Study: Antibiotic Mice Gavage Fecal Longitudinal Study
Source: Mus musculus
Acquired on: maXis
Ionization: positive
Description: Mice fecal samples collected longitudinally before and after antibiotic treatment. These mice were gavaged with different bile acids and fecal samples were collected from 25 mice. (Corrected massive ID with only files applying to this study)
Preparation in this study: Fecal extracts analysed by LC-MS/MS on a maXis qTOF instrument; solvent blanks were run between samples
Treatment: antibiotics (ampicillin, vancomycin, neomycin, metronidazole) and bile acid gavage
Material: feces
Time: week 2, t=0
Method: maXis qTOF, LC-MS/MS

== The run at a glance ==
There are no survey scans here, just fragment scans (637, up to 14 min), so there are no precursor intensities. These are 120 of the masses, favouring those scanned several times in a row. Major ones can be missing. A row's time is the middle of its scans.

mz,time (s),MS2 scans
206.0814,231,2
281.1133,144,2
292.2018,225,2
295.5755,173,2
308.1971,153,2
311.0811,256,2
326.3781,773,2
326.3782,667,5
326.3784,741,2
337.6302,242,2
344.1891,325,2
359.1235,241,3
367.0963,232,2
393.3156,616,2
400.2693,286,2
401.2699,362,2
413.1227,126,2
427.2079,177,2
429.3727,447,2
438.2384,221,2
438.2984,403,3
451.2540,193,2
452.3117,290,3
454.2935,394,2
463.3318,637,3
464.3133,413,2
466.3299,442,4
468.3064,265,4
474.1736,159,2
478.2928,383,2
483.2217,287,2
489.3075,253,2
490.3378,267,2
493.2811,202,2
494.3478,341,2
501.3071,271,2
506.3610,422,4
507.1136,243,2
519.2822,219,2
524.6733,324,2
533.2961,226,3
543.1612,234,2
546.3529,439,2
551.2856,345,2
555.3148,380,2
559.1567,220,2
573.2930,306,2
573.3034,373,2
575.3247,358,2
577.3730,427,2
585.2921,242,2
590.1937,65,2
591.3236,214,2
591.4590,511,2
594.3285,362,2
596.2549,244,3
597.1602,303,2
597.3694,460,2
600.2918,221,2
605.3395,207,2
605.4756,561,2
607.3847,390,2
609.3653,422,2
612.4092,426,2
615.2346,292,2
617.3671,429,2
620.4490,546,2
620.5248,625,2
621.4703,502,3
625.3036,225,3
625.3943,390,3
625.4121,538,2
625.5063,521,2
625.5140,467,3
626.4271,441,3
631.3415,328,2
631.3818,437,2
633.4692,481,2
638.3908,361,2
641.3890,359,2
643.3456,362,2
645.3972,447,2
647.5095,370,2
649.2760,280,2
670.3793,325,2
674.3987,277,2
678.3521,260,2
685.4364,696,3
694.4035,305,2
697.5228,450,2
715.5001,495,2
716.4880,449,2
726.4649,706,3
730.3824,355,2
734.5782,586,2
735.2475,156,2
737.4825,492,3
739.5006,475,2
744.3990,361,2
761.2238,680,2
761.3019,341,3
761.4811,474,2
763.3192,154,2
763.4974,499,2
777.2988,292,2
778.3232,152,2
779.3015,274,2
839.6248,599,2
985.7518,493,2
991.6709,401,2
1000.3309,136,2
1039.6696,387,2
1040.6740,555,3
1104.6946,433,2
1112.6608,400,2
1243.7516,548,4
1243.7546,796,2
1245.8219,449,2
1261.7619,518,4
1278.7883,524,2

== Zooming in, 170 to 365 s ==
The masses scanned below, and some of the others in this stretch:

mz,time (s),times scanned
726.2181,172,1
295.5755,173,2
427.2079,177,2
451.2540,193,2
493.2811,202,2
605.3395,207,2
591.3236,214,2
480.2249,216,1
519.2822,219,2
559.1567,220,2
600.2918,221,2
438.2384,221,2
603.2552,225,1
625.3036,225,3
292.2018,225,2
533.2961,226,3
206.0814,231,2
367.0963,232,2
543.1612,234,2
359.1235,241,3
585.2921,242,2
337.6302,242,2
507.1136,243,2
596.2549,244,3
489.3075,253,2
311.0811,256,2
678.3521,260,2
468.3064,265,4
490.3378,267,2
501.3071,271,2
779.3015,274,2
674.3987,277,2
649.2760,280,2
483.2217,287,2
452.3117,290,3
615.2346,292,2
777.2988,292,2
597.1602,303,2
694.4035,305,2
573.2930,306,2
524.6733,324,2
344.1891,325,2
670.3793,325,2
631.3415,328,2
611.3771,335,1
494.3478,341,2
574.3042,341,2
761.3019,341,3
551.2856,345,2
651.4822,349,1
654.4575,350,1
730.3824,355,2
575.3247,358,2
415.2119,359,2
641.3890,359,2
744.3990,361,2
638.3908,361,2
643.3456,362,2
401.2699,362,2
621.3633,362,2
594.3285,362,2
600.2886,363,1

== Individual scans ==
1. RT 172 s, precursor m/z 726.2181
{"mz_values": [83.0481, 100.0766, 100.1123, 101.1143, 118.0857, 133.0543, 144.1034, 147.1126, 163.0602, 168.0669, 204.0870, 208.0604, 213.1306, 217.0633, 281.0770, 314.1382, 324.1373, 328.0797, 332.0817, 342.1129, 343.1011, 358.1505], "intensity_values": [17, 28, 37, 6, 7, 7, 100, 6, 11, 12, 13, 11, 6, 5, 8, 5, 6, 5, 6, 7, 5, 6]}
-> Small ions: 147.1126 C6H15N2O2+, 118.0857 C5H12NO2+, 100.1123 C6H14N+, 100.0766 C5H10NO+.

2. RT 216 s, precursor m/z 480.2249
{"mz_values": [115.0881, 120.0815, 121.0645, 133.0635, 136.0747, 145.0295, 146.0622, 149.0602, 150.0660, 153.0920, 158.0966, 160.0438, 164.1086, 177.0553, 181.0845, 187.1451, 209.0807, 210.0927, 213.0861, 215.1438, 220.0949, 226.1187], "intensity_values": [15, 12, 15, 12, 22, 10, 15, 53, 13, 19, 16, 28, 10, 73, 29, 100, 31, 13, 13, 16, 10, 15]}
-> Best ion formula, uncertain: C24H34NO9+. This scan alone may not settle the call.
Assigned peaks:
- 121.0645 = C8H9O+
- 145.0295 = C9H5O2+
- 149.0602 = C9H9O2+
- 153.0920 = C9H13O2+
- 158.0966 = C11H12N+
- 177.0553 = C10H9O3+
- 209.0807 = C11H13O4+
- 210.0927 = C14H12NO+
- 215.1438 = C15H19O+
- 226.1187 = C12H18O4+•

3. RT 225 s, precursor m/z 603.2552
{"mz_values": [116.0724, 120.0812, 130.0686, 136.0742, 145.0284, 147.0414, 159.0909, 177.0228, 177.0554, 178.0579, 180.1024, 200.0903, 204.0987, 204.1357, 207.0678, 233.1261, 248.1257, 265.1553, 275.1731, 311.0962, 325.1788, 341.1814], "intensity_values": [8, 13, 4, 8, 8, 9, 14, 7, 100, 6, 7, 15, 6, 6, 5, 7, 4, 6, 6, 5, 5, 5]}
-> Ion C30H39N2O11+, likely [M+H]+ of C30H38N2O11; structure open. This scan alone may not settle the call.
Chance of each structure for C30H38N2O11 [M+H]+:
- COc1cc(C=CC(=O)NCCCCNC(=O)C=Cc2ccc(OC3OC(CO)C(O)C(O)C3O)c(OC)c2)ccc1O (in silico), p=0.13
- not listed, p=0.87
Assigned peaks:
- 120.0812 = C8H10N+
- 145.0284 = C9H5O2+
- 159.0909 = C10H11N2+
- 177.0554 = C10H9O3+
- 180.1024 = C10H14NO2+
- 265.1553 = C14H21N2O3+
- 311.0962 = C11H19O10+
- 325.1788 = C21H25O3+
- 341.1814 = C14H29O9+

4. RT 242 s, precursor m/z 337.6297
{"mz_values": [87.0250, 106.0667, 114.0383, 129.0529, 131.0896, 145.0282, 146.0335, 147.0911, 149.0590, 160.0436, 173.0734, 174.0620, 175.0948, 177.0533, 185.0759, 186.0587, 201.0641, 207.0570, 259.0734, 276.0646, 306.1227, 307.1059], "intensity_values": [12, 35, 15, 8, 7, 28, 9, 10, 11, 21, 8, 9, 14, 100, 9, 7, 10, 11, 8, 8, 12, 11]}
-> Not annotated.

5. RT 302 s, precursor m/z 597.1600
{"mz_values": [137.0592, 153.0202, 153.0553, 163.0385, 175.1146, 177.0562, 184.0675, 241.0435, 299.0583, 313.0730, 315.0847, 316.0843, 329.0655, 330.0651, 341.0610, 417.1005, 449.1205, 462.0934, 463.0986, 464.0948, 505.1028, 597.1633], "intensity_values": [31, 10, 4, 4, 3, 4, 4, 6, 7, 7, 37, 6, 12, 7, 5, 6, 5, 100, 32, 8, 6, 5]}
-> Best ion formula, uncertain: C30H29O13+.
Assigned peaks:
- 137.0592 = C8H9O2+
- 153.0553 = C8H9O3+
- 163.0385 = C9H7O3+
- 315.0847 = C17H15O6+
- 329.0655 = C17H13O7+
- 417.1005 = C17H21O12+
- 462.0934 = C25H18O9+•
- 597.1633 = precursor

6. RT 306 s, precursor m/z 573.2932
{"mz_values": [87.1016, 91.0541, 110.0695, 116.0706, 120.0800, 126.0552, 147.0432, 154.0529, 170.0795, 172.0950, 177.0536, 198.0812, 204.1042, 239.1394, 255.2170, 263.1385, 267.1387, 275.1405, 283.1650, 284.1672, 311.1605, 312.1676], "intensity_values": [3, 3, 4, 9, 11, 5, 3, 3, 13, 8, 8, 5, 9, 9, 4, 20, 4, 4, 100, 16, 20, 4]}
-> Best ion formula, uncertain: C29H41N4O8+. This scan alone may not settle the call.
Assigned peaks:
- 116.0706 = C5H10NO2+
- 120.0800 = C8H10N+
- 126.0552 = C6H8NO2+
- 170.0795 = C6H10N4O2+•
- 239.1394 = C12H19N2O3+
- 263.1385 = C14H19N2O3+
- 275.1405 = C15H19N2O3+
- 283.1650 = C14H23N2O4+
- 311.1605 = C15H23N2O5+

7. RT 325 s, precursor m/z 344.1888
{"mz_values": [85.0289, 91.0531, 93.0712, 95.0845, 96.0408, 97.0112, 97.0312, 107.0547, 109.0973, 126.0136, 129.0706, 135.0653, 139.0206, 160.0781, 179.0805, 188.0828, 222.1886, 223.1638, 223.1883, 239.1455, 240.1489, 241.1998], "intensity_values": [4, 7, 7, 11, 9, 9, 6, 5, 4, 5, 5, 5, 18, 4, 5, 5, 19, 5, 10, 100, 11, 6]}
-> Tentative formulas, best first: C17H30NO4S+ 0.18. Small ions: 129.0706 C10H9+.

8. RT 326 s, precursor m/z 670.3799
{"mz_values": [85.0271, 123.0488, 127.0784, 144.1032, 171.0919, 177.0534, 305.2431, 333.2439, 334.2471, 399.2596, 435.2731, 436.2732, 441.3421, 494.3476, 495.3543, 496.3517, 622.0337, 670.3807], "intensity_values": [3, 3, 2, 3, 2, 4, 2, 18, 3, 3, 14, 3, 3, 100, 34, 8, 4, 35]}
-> Ion C34H56NO12+, likely [M+H]+ of C34H55NO12; structure open.
Chance of each structure for C34H55NO12 [M+H]+:
- C[N+](C)(C)CC(CC(=O)[O-])OC(=O)CCCCCCCCCCCCCCc1cc(O)cc(OC2OC(C(=O)O)C(O)C(O)C2O)c1 (in silico), p=0.22
- not listed, p=0.78
Assigned peaks:
- 333.2439 = C21H33O3+
- 435.2731 = C25H39O6+
- 494.3476 = C28H48NO6+
- 495.3543 = C25H51O9+
- 670.3807 = precursor

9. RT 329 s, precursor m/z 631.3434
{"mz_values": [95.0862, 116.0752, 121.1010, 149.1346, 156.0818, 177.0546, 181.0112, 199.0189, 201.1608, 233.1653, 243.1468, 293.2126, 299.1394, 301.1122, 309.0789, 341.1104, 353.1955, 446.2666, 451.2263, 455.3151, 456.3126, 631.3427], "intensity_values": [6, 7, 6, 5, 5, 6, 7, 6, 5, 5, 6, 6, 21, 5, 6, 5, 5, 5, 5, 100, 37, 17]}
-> Best ion formula, uncertain: C33H52NaO10+. This scan alone may not settle the call.
Assigned peaks:
- 95.0862 = C7H11+
- 121.1010 = C9H13+
- 177.0546 = C10H9O3+
- 181.0112 = C6H6NaO5+
- 293.2126 = C18H29O3+
- 301.1122 = C10H21O10+
- 309.0789 = C9H18NaO10+
- 631.3427 = precursor

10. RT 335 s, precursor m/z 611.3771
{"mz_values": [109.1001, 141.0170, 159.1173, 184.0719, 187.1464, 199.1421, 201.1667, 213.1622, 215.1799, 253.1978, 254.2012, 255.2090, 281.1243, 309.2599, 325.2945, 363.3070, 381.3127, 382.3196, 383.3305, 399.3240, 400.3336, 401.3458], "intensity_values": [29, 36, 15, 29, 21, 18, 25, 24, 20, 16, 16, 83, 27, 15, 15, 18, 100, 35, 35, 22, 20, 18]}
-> The ion is C33H55O10+. This scan alone may not settle the call.

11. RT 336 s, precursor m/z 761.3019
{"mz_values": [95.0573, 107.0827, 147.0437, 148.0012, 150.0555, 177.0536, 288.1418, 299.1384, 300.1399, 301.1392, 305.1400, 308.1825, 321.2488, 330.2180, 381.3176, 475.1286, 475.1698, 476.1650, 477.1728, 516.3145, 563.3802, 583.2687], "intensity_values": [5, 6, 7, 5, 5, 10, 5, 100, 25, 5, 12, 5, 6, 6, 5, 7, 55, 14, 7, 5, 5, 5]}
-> Best ion formula, uncertain: C39H45N4O12+.
Chance of each structure for C39H44N4O12 [M+H]+:
- Bilirubin glucuronide, C=CC1=C(C)C(=Cc2[nH]c(Cc3[nH]c(C=C4NC(=O)C(C)=C4C=C)c(C)c3CCC(=O)O)c(CCC(=O)OC3OC(C(=O)O)C(O)C(O)C3O)c2C)NC1=O, p=0.22
- mono(glucosyluronic acid)bilirubin, C=CC1=C(C)C(=Cc2[nH]c(Cc3[nH]c(C=C4NC(=O)C(C)=C4C=C)c(C)c3CCC(=O)OC3OC(C(=O)O)C(O)C(O)C3O)c(CCC(=O)O)c2C)NC1=O, p=0.11
- C=CC1=C(C)C(=Cc2[nH]c(Cc3[nH]c(C=C4NC(=O)C(C)=C4C=C)c(C)c3CCC(=O)O)c(CCC(=O)OC3C(O)OC(C(=O)O)C(O)C3O)c2C)NC1=O, p=0.06
- C=CC1=C(C)C(=Cc2[nH]c(Cc3[nH]c(C=C4NC(=O)C(C)=C4C=C)c(C)c3CCC(=O)OC3C(O)C(O)OC(C(=O)O)C3O)c(CCC(=O)O)c2C)NC1=O, p=0.04
- not listed, p=0.57
Assigned peaks:
- 147.0437 = C9H7O2+
- 150.0555 = C8H8NO2+
- 288.1418 = C8H22N3O8+
- 299.1384 = C17H19N2O3+
- 301.1392 = C13H21N2O6+
- 308.1825 = C12H26N3O6+
- 330.2180 = C19H28N3O2+
- 475.1286 = C17H23N4O12+
- 476.1650 = C22H26N3O9+

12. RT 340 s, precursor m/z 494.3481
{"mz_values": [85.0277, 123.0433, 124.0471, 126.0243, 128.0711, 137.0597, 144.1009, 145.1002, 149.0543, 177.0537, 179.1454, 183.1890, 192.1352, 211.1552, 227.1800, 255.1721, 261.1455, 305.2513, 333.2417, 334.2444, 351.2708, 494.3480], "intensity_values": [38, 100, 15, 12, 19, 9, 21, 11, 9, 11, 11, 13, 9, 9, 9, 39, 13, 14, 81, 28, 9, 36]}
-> Best ion formula, uncertain: C28H48NO6+.
Assigned peaks:
- 85.0277 = C4H5O2+
- 123.0433 = C7H7O2+
- 128.0711 = C6H10NO2+
- 137.0597 = C8H9O2+
- 177.0537 = C10H9O3+
- 227.1800 = C17H23+
- 333.2417 = C21H33O3+
- 351.2708 = C25H35O+
- 494.3480 = precursor

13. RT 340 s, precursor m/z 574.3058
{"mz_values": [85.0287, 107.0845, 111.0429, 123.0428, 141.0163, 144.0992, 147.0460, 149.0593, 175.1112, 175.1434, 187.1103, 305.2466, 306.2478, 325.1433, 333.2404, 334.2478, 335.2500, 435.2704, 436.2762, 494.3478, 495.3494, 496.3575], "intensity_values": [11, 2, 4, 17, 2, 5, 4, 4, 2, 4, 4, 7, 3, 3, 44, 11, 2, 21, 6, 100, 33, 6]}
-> Neutral losses: SO3 to 494.3478. Small ions: 85.0287 C4H5O2+.

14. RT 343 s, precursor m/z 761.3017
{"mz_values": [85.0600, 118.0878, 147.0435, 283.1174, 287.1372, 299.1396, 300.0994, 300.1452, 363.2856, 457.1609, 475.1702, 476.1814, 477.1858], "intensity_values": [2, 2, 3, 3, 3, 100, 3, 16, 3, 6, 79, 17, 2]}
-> Tentatively Bilirubin glucuronide, C=CC1=C(C)C(=Cc2[nH]c(Cc3[nH]c(C=C4NC(=O)C(C)=C4C=C)c(C)c3CCC(=O)O)c(CCC(=O)OC3OC(C(=O)O)C(O)C(O)C3O)c2C)NC1=O or a related isomer (C39H44N4O12, [M+H]+).
Chance of each structure for C39H44N4O12 [M+H]+:
- Bilirubin glucuronide, C=CC1=C(C)C(=Cc2[nH]c(Cc3[nH]c(C=C4NC(=O)C(C)=C4C=C)c(C)c3CCC(=O)O)c(CCC(=O)OC3OC(C(=O)O)C(O)C(O)C3O)c2C)NC1=O, p=0.23
- mono(glucosyluronic acid)bilirubin, C=CC1=C(C)C(=Cc2[nH]c(Cc3[nH]c(C=C4NC(=O)C(C)=C4C=C)c(C)c3CCC(=O)OC3OC(C(=O)O)C(O)C(O)C3O)c(CCC(=O)O)c2C)NC1=O, p=0.21
- C=CC1=C(C)C(=Cc2[nH]c(Cc3[nH]c(C=C4NC(=O)C(C)=C4C=C)c(C)c3CCC(=O)O)c(CCC(=O)OC3C(O)C(O)OC(C(=O)O)C3O)c2C)NC1=O, p=0.03
- C=CC1=C(C)C(=Cc2[nH]c(Cc3[nH]c(C=C4NC(=O)C(C)=C4C=C)c(C)c3CCC(=O)O)c(CCC(=O)OC3C(O)OC(C(=O)O)C(O)C3O)c2C)NC1=O, p=0.03
- not listed, p=0.50
Assigned peaks:
- 299.1396 = C17H19N2O3+
- 457.1609 = C23H25N2O8+
- 476.1814 = C26H26N3O6+

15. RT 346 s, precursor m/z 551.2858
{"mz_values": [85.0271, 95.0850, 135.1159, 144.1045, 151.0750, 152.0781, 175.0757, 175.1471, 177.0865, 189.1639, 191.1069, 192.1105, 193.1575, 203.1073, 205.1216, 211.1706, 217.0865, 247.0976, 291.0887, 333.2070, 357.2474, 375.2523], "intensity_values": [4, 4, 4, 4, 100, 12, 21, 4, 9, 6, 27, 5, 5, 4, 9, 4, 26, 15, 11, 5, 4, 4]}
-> Best ion formula, uncertain: C29H43O10+. Another ion of the same compound would help confirm this.
Assigned peaks:
- 151.0750 = C9H11O2+
- 175.0757 = C11H11O2+
- 189.1639 = C14H21+
- 191.1069 = C12H15O2+
- 203.1073 = C13H15O2+
- 205.1216 = C13H17O2+
- 217.0865 = C13H13O3+
- 247.0976 = C14H15O4+
- 333.2070 = C20H29O4+

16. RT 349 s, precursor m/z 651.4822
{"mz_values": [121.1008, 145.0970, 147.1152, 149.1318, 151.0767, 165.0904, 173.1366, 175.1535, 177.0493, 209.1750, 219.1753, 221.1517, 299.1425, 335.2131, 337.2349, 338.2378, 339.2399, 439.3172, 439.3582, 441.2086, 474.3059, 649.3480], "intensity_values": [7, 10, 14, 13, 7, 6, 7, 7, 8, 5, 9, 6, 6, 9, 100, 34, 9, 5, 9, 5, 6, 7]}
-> Small ions: 149.1318 C11H17+, 145.0970 C6H13N2O2+, 121.1008 C9H13+.

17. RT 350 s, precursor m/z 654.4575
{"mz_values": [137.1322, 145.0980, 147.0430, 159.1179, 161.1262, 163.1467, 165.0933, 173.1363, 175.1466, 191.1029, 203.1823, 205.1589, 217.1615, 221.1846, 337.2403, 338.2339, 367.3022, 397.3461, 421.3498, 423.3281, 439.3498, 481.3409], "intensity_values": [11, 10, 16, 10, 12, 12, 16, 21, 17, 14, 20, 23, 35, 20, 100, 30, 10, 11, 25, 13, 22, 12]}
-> Small ions: 159.1179 C12H15+, 137.1322 C10H17+.

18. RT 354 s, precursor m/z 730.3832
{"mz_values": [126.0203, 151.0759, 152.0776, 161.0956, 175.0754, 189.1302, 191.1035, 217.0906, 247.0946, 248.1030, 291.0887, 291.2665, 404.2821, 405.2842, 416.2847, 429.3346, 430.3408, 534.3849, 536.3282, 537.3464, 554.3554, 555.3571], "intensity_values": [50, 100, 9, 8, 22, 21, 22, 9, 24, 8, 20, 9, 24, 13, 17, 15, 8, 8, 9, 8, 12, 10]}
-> Best ion formula, uncertain: C36H60NO12S+.
Chance of each structure for C36H59NO12S [M+H]+:
- Cc1c(OC2OC(C(=O)O)C(O)C(O)C2O)cc2c(c1C)OC(C)(CCCC(C)CCCC(C)CCCC(C)C(=O)NCCS(=O)(=O)O)CC2 (in silico), p=0.17
- not listed, p=0.83
Assigned peaks:
- 151.0759 = C9H11O2+
- 161.0956 = C11H13O+
- 175.0754 = C11H11O2+
- 189.1302 = C10H21OS+
- 217.0906 = C10H17O3S+
- 291.0887 = C12H19O6S+
- 416.2847 = C22H42NO4S+
- 429.3346 = C28H45O3+
- 534.3849 = C28H56NO6S+
- 536.3282 = C26H50NO8S+
- 537.3464 = C27H53O8S+
- 554.3554 = C26H52NO11+
- 555.3571 = C27H55O9S+

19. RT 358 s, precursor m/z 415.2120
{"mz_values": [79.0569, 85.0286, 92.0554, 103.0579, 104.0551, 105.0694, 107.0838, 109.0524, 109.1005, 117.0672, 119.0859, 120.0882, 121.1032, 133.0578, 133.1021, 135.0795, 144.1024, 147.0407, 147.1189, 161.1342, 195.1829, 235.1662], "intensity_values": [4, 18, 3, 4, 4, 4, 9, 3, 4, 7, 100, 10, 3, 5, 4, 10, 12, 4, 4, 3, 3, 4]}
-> Best ion formula, uncertain: C24H31O6+.
Assigned peaks:
- 85.0286 = C4H5O2+
- 105.0694 = C8H9+
- 119.0859 = C9H11+

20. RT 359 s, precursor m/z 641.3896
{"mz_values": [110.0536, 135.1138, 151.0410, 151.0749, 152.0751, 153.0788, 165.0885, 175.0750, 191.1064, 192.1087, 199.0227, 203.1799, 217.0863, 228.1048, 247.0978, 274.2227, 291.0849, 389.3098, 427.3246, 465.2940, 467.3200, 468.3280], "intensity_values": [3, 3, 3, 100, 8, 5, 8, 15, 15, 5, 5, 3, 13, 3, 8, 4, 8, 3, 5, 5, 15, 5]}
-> Ion C34H57O11+, likely [M+H]+ of C34H56O11; structure open. This scan alone may not settle the call.
Assigned peaks:
- 151.0749 = C9H11O2+
- 175.0750 = C11H11O2+
- 191.1064 = C12H15O2+
- 199.0227 = C8H7O6+
- 217.0863 = C13H13O3+
- 247.0978 = C14H15O4+
- 291.0849 = C15H15O6+
- 467.3200 = C23H47O9+

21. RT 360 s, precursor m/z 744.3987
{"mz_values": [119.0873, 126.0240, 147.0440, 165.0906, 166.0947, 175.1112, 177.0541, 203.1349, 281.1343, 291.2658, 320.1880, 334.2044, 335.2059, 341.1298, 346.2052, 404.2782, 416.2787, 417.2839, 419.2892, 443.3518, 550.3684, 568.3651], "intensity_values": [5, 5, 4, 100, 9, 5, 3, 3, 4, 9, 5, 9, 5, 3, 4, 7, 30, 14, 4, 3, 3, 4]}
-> Ion C37H62NO12S+, likely [M+H]+ of C37H61NO12S; structure open.
Chance of each structure for C37H61NO12S [M+H]+:
- Cc1c(C)c2c(c(C)c1OC1OC(C(=O)O)C(O)C(O)C1O)CCC(C)(CCCC(C)CCCC(C)CCCC(C)C(=O)NCCS(=O)(=O)O)O2 (in silico), p=0.21
- not listed, p=0.79
Assigned peaks:
- 165.0906 = C10H13O2+
- 175.1112 = C12H15O+
- 334.2044 = C16H32NO4S+
- 404.2782 = C24H38NO4+
- 416.2787 = C25H38NO4+

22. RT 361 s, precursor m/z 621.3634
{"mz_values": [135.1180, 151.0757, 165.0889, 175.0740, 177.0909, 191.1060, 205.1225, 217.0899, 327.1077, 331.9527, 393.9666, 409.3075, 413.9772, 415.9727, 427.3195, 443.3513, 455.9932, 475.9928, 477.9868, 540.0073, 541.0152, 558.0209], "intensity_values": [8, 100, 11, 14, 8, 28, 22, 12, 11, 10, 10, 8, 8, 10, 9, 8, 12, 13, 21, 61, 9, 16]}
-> Ion C34H53O10+, likely [M+H]+ of C34H52O10; structure open. Some main peaks are unassigned, so the spectrum may be mixed.

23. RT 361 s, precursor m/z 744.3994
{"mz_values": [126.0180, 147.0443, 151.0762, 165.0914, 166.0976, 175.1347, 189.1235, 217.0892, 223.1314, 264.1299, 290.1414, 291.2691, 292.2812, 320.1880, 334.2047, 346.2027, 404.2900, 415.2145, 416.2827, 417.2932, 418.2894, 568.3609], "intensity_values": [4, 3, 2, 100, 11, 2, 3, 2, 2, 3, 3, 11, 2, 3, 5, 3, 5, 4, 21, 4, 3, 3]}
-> Ion C37H62NO12S+, likely [M+H]+ of C37H61NO12S; structure open.
Chance of each structure for C37H61NO12S [M+H]+:
- Cc1c(C)c2c(c(C)c1OC1OC(C(=O)O)C(O)C(O)C1O)CCC(C)(CCCC(C)CCCC(C)CCCC(C)C(=O)NCCS(=O)(=O)O)O2 (in silico), p=0.21
- not listed, p=0.79
Assigned peaks:
- 126.0180 = C5H4NO3+
- 165.0914 = C10H13O2+
- 291.2691 = C20H35O+
- 334.2047 = C16H32NO4S+
- 416.2827 = C22H42NO4S+

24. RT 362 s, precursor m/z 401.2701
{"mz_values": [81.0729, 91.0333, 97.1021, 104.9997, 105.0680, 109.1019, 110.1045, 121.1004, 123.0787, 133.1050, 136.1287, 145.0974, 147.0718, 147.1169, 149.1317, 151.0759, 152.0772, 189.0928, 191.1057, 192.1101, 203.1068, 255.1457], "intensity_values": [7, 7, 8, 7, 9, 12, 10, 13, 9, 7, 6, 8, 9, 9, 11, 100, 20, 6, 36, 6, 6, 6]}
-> Ion C25H37O4+, likely [M+H]+ of C25H36O4; structure open. This scan alone may not settle the call.
Chance of each structure for C25H36O4 [M+H]+:
- 11'-carboxy-gamma-tocotrienol, CC(=CCCC1(C)CCc2cc(O)c(C)c(C)c2O1)CCC=C(C)CCC(=O)O, p=0.26
- not listed, p=0.74
Assigned peaks:
- 97.1021 = C7H13+
- 109.1019 = C8H13+
- 121.1004 = C9H13+
- 147.1169 = C11H15+
- 149.1317 = C11H17+
- 151.0759 = C9H11O2+
- 191.1057 = C12H15O2+
- 203.1068 = C13H15O2+

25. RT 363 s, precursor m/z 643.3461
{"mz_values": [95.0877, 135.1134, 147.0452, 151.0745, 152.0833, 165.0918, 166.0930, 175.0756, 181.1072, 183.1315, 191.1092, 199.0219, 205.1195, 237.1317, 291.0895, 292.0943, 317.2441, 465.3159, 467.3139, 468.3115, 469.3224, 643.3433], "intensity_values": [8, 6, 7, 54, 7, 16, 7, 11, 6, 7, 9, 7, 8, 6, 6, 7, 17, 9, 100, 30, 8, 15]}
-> Elutes with scan 22, and the two masses fit one molecule, C34H52O10, as [M+H]+ there and [M+Na]+ here. That would make the ion C34H52NaO10+.
Assigned peaks:
- 147.0452 = C9H7O2+
- 151.0745 = C9H11O2+
- 165.0918 = C10H13O2+
- 175.0756 = C11H11O2+
- 181.1072 = C7H17O5+
- 199.0219 = C6H8NaO6+
- 205.1195 = C11H18NaO2+
- 317.2441 = C19H34NaO2+
- 467.3139 = C28H44NaO4+
- 468.3115 = C26H44O7+•
- 643.3433 = precursor

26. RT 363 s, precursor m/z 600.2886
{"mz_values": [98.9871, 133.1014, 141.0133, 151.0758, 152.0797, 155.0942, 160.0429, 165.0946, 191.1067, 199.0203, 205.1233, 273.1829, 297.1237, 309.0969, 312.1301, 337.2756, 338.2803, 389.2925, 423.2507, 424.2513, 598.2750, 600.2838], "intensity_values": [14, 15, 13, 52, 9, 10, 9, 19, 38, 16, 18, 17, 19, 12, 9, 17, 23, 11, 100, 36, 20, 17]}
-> Best ion formula, uncertain: C31H44NaO10+. What was isolated is the M+1 isotope of that ion.

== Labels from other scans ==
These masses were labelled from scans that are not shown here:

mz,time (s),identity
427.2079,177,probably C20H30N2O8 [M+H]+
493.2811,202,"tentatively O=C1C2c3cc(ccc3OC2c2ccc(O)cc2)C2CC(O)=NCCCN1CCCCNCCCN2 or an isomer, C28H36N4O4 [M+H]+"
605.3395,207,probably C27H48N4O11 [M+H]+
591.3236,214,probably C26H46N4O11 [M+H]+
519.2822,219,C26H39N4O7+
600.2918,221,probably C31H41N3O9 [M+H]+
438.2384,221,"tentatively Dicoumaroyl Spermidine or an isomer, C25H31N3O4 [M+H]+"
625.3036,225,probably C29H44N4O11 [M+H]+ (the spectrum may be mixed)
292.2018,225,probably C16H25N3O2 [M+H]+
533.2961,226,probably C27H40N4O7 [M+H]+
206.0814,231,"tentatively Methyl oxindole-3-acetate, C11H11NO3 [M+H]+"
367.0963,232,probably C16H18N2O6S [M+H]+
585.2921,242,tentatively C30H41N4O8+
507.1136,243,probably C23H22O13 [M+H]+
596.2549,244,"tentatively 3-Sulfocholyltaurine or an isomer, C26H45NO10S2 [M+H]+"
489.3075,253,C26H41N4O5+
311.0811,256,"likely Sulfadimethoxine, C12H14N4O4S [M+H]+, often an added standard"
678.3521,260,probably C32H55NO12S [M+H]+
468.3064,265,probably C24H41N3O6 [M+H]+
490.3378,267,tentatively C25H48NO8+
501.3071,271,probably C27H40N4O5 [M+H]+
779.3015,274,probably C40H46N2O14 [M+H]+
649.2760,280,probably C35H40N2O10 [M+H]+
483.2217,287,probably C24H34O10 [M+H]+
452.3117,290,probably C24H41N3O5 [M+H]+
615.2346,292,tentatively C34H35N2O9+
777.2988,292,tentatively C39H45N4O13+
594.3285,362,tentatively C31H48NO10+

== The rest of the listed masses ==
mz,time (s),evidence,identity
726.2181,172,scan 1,unknown
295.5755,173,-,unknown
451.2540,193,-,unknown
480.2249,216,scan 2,tentatively C24H34NO9+
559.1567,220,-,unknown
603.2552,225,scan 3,probably C30H38N2O11 [M+H]+
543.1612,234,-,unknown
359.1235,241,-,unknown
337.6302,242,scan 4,unknown
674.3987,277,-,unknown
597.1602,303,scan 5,tentatively C30H29O13+
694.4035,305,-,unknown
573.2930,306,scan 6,tentatively C29H41N4O8+
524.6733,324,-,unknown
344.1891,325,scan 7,unknown
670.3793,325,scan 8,probably C34H55NO12 [M+H]+
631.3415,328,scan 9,tentatively C33H52NaO10+
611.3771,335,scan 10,probably C33H55O10+
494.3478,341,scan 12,tentatively C28H48NO6+
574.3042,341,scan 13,unknown
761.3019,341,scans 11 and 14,"tentatively Bilirubin glucuronide or an isomer, C39H44N4O12 [M+H]+"
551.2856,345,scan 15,tentatively C29H43O10+
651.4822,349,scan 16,unknown
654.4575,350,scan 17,unknown
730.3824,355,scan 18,tentatively C36H60NO12S+
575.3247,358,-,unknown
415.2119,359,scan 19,tentatively C24H31O6+
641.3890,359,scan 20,probably C34H56O11 [M+H]+
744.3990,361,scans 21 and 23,probably C37H61NO12S [M+H]+
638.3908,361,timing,probably [M+NH4]+ of the molecule that gives 621.3633 (C34H52O10)
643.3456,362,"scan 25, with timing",probably [M+Na]+ of the molecule that gives 621.3633 (C34H52O10)
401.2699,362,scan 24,probably C25H36O4 [M+H]+
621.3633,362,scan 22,probably C34H52O10 [M+H]+ (the spectrum may be mixed)
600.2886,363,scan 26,perhaps an isotope peak of C31H44NaO10+

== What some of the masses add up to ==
- At 362 s, 3 masses probably come from one molecule, C34H52O10: 621.3633 [M+H]+, 643.3456 [M+Na]+ and 638.3908 [M+NH4]+.